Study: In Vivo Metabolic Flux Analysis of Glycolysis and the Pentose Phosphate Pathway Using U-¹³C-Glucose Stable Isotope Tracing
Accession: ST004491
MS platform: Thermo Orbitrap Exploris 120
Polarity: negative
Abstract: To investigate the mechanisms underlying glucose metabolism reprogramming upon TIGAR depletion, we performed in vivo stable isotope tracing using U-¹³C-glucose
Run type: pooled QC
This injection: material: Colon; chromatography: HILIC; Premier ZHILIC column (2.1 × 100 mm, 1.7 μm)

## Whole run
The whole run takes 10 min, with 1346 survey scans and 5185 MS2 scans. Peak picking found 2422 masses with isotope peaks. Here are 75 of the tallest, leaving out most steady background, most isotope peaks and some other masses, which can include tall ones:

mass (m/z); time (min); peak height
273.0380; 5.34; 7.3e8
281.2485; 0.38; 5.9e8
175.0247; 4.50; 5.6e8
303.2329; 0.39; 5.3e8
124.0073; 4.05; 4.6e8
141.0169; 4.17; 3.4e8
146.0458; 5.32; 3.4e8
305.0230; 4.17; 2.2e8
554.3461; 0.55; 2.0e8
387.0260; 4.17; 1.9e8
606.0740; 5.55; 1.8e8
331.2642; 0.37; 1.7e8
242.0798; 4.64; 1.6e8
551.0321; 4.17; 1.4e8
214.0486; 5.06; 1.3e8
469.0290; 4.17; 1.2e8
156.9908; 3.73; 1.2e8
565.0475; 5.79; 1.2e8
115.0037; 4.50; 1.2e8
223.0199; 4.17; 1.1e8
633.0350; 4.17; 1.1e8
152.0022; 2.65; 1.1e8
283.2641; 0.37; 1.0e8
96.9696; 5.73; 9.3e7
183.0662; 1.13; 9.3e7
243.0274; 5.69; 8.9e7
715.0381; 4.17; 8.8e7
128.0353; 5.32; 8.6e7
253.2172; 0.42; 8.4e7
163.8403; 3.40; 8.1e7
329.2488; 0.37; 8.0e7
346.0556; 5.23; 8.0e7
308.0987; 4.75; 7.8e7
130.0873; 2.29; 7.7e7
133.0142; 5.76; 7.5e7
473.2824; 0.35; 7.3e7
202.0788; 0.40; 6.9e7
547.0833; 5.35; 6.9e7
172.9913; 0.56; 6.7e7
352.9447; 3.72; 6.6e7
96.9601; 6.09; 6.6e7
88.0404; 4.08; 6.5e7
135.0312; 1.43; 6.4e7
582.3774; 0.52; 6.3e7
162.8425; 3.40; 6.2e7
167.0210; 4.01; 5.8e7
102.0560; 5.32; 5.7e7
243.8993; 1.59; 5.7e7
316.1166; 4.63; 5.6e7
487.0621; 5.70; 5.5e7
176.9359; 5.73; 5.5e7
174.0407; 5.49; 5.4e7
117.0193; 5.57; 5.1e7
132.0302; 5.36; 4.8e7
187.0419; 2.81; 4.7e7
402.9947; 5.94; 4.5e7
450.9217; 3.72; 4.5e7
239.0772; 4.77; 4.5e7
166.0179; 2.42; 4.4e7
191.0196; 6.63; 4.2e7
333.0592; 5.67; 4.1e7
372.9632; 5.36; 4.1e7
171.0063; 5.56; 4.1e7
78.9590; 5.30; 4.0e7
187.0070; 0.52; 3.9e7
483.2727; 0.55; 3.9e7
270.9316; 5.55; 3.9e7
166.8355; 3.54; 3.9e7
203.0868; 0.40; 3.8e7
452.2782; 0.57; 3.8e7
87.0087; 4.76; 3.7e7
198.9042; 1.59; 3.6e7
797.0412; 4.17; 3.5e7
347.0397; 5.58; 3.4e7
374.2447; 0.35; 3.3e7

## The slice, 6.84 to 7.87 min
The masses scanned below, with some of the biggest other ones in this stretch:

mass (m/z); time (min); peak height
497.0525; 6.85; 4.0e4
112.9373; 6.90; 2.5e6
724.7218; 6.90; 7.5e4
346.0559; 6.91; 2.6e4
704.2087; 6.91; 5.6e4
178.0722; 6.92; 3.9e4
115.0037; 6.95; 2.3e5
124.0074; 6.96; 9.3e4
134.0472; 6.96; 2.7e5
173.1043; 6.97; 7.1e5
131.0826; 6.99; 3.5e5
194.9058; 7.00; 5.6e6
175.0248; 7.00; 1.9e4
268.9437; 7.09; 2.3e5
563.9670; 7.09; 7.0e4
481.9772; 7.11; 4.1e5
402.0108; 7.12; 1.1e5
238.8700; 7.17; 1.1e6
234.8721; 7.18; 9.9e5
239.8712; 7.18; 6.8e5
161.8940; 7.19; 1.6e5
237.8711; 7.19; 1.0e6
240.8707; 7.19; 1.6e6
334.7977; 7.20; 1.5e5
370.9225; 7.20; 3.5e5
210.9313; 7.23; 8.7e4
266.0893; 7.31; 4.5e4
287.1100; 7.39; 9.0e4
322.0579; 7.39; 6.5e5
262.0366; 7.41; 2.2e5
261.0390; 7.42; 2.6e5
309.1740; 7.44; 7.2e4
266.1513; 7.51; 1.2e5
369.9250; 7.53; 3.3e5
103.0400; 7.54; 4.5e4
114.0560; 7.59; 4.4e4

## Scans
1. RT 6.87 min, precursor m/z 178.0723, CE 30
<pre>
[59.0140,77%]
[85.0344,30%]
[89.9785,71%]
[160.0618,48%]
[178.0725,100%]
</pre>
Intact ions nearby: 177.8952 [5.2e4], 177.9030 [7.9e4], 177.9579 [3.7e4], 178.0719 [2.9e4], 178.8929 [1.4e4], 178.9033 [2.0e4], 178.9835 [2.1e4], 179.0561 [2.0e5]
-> The ion is C6H12NO5-. (p = 1.00).
Assigned peaks:
- 59.0140 C2H3O2-
- 160.0618 C6H10NO4- (loss of H2O)
- 178.0725 C6H12NO5- precursor

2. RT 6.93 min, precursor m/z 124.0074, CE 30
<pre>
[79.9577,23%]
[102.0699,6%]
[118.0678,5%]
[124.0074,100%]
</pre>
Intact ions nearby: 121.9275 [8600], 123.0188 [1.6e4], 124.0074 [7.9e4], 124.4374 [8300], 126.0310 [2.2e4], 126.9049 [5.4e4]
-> Likely formula C2H7NO3S ([M-H]-, ion C2H6NO3S-). (p = 0.98).
Possible structures for C2H7NO3S [M-H]- (probability):
- Taurine, NCCS(=O)(=O)O 0.48
- N-hydroxyethanesulfonimidic acid, CCS(=O)(O)=NO 0.04
- dimethylsulfamic acid, CN(C)S(=O)(=O)O 0.03
- none of these 0.45

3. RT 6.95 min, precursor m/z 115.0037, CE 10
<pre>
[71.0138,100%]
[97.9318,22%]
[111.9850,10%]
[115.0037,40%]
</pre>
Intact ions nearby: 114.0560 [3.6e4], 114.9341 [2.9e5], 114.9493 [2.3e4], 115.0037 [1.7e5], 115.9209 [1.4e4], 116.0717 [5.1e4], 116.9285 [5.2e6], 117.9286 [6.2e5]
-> Likely formula C4H4O4 ([M-H]-, ion C4H3O4-). (p = 0.98).
Possible structures for C4H4O4 [M-H]- (probability):
- Fumaric acid, O=C(O)C=CC(=O)O 0.41
- 2-methyl-3-oxooxirane-2-carboxylic acid, CC1(C(=O)O)OC1=O 0.06
- 3-hydroxy-4-oxobut-2-enoic acid, O=CC(O)=CC(=O)O 0.05
- none of these 0.48
Assigned peaks:
- 71.0138 C3H3O2- (loss of CO2)
- 115.0037 C4H3O4- precursor

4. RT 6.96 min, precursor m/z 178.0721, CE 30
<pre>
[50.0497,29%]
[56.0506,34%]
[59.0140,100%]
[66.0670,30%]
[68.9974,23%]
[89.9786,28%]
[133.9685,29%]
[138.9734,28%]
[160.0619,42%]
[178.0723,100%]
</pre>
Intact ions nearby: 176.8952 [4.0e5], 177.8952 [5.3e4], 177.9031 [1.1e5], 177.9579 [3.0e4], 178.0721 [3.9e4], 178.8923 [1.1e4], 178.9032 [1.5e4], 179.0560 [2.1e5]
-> Likely formula C6H13NO5 ([M-H]-, ion C6H12NO5-). (p = 0.75) The spectrum may be mixed.
Possible structures for C6H13NO5 [M-H]- (probability):
- Kanosamine, NC(C(O)C=O)C(O)C(O)CO 0.13
- Glucosamine, NC1C(O)OC(CO)C(O)C1O 0.06
- 5-[(1R)-2-amino-1-hydroxyethyl]oxolane-2,3,4-triol, NCC(O)C1OC(O)C(O)C1O 0.04
- none of these 0.77
Assigned peaks:
- 56.0506 C3H6N-
- 59.0140 C2H3O2-
- 68.9974 C3HO2-
- 160.0619 C6H10NO4- (loss of H2O)
- 178.0723 C6H12NO5- precursor

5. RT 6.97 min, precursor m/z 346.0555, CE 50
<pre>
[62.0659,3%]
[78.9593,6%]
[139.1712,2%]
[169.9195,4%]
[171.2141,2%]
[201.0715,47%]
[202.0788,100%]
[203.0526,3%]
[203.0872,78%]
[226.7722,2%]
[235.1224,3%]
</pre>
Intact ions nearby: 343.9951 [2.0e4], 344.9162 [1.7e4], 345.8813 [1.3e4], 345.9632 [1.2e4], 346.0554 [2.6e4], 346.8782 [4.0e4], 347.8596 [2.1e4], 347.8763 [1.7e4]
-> Ion formula probably C10H13N5O7P-. Some main peaks are unassigned, so the spectrum may be mixed.

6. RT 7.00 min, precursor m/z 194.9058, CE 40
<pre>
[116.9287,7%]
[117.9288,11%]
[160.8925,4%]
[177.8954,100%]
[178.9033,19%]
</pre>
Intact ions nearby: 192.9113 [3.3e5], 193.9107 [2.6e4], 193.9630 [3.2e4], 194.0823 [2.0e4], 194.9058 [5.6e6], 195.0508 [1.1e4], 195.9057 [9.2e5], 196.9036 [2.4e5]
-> Likely inorganic or metal-containing ion. (p = 0.80)

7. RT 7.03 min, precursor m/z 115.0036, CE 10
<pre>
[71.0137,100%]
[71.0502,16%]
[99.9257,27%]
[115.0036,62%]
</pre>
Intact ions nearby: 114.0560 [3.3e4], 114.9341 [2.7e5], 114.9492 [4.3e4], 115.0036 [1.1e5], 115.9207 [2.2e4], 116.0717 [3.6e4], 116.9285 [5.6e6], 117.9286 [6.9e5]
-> Likely formula C4H4O4 ([M-H]-, ion C4H3O4-). (p = 0.97).
Possible structures for C4H4O4 [M-H]- (probability):
- Fumaric acid, O=C(O)C=CC(=O)O 0.16
- 3-hydroxy-4-oxobut-2-enoic acid, O=CC(O)=CC(=O)O 0.07
- 2-oxooxetane-3-carboxylic acid, O=C(O)C1COC1=O 0.03
- none of these 0.74
Assigned peaks:
- 71.0137 C3H3O2- (loss of CO2)
- 115.0036 C4H3O4- precursor

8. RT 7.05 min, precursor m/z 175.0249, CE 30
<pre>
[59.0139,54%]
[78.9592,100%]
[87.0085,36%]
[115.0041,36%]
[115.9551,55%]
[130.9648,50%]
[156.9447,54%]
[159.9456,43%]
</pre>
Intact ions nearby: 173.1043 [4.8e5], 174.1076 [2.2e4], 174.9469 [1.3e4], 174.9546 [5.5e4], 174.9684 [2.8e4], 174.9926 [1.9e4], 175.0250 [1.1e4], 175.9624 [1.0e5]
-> The ion is C6H7O6-. Some main peaks are unassigned, so the spectrum may be mixed. The spectrum may be mixed.

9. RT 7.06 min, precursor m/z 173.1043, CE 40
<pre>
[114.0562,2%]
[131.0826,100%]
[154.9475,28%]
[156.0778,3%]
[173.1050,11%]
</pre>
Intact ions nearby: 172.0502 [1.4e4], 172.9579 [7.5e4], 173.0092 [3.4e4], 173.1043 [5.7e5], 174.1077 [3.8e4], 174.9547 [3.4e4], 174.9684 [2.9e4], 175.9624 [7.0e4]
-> [M-H]- of C6H14N4O2: Arginine, NC(N)=NCCCC(N)C(=O)O. (p = 0.90). Class: Carboxylic acids and derivatives.
Possible structures for C6H14N4O2 [M-H]- (probability):
- Arginine, NC(N)=NCCCC(N)C(=O)O 0.90
- none of these 0.10
Assigned peaks:
- 131.0826 C5H11N2O2- (loss of CH2N2)
- 173.1050 C6H13N4O2- precursor

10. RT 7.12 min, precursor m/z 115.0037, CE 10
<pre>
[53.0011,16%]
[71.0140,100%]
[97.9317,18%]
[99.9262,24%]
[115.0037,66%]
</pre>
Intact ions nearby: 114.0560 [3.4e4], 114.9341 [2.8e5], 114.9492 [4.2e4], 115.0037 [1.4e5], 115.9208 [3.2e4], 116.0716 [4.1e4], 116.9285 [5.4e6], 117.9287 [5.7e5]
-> Likely formula C4H4O4 ([M-H]-, ion C4H3O4-). (p = 0.97).
Possible structures for C4H4O4 [M-H]- (probability):
- Fumaric acid, O=C(O)C=CC(=O)O 0.18
- 3-hydroxy-4-oxobut-2-enoic acid, O=CC(O)=CC(=O)O 0.07
- none of these 0.75
Assigned peaks:
- 71.0140 C3H3O2- (loss of CO2)
- 115.0037 C4H3O4- precursor

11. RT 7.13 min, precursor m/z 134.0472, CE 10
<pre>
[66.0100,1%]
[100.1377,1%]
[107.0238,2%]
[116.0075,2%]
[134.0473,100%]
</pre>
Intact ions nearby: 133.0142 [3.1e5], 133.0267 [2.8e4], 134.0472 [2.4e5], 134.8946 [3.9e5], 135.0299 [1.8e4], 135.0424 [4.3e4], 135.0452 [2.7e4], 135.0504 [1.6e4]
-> The ion is C5H4N5-. (p = 1.00)

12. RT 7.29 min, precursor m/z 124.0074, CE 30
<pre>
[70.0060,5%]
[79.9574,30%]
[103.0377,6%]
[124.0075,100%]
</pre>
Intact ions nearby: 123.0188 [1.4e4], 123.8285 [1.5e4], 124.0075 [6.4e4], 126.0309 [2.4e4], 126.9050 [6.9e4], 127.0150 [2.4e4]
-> Likely formula C2H7NO3S ([M-H]-, ion C2H6NO3S-). (p = 0.92).
Possible structures for C2H7NO3S [M-H]- (probability):
- Taurine, NCCS(=O)(=O)O 0.48
- dimethylsulfamic acid, CN(C)S(=O)(=O)O 0.04
- none of these 0.48

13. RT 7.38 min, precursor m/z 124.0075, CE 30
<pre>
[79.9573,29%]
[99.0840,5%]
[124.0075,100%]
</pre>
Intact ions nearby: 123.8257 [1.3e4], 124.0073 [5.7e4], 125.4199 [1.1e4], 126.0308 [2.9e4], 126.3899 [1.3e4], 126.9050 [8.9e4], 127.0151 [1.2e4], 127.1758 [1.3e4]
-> Likely formula C2H7NO3S ([M-H]-, ion C2H6NO3S-). This scan alone may not settle the call. (p = 0.86).
Possible structures for C2H7NO3S [M-H]- (probability):
- Taurine, NCCS(=O)(=O)O 0.39
- dimethylsulfamic acid, CN(C)S(=O)(=O)O 0.04
- none of these 0.57

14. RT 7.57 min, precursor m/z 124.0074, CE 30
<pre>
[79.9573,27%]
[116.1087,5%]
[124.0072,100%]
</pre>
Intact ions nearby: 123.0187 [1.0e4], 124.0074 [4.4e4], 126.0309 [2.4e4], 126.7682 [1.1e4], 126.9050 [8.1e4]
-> Likely formula C2H7NO3S ([M-H]-, ion C2H6NO3S-). This scan alone may not settle the call. (p = 0.90).
Possible structures for C2H7NO3S [M-H]- (probability):
- Taurine, NCCS(=O)(=O)O 0.44
- dimethylsulfamic acid, CN(C)S(=O)(=O)O 0.03
- N-hydroxyethanesulfonimidic acid, CCS(=O)(O)=NO 0.03
- none of these 0.50

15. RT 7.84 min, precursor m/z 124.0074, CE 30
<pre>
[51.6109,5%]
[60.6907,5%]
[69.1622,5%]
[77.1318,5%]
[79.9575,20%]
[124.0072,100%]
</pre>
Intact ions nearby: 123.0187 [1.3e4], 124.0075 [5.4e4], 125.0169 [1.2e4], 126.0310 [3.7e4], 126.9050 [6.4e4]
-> The ion is C2H6NO3S-. This scan alone may not settle the call.

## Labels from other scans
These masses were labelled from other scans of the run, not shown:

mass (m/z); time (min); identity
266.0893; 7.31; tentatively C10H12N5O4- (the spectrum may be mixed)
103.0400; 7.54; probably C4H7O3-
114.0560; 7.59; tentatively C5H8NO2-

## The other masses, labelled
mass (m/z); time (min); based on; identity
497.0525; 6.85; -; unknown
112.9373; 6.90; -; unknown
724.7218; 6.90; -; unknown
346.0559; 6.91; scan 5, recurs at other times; tentatively C10H13N5O7P- (the spectrum may be mixed) (perhaps background, or a peak's tail)
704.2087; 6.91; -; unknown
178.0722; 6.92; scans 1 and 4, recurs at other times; probably C6H13NO5 [M-H]- (the spectrum may be mixed) (perhaps background, or a peak's tail)
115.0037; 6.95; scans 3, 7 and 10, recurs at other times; probably C4H4O4 [M-H]- (perhaps background, or a peak's tail)
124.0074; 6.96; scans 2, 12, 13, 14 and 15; probably C2H7NO3S [M-H]-
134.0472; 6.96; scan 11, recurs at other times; C5H4N5- (perhaps background, or a peak's tail)
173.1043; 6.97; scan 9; Arginine, C6H14N4O2 [M-H]-
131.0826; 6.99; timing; probably an in-source fragment of the molecule that gives 173.1043 (Arginine)
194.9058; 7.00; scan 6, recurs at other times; probably an inorganic or metal-containing ion (perhaps background, or a peak's tail)
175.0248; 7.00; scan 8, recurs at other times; probably C6H7O6- (the spectrum may be mixed) (perhaps background, or a peak's tail)
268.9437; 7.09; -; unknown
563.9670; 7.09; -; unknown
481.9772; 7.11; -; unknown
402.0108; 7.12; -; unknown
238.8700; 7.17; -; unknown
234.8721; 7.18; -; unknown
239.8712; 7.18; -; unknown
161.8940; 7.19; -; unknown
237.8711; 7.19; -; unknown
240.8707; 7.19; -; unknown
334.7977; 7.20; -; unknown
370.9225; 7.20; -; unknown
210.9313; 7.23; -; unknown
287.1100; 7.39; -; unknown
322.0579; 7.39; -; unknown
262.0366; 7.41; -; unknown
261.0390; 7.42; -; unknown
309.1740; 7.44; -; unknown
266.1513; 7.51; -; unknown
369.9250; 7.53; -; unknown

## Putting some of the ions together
- At 6.97 min, 2 masses probably come from one molecule, Arginine (C6H14N4O2): 173.1043 [M-H]- and 131.0826 fragment.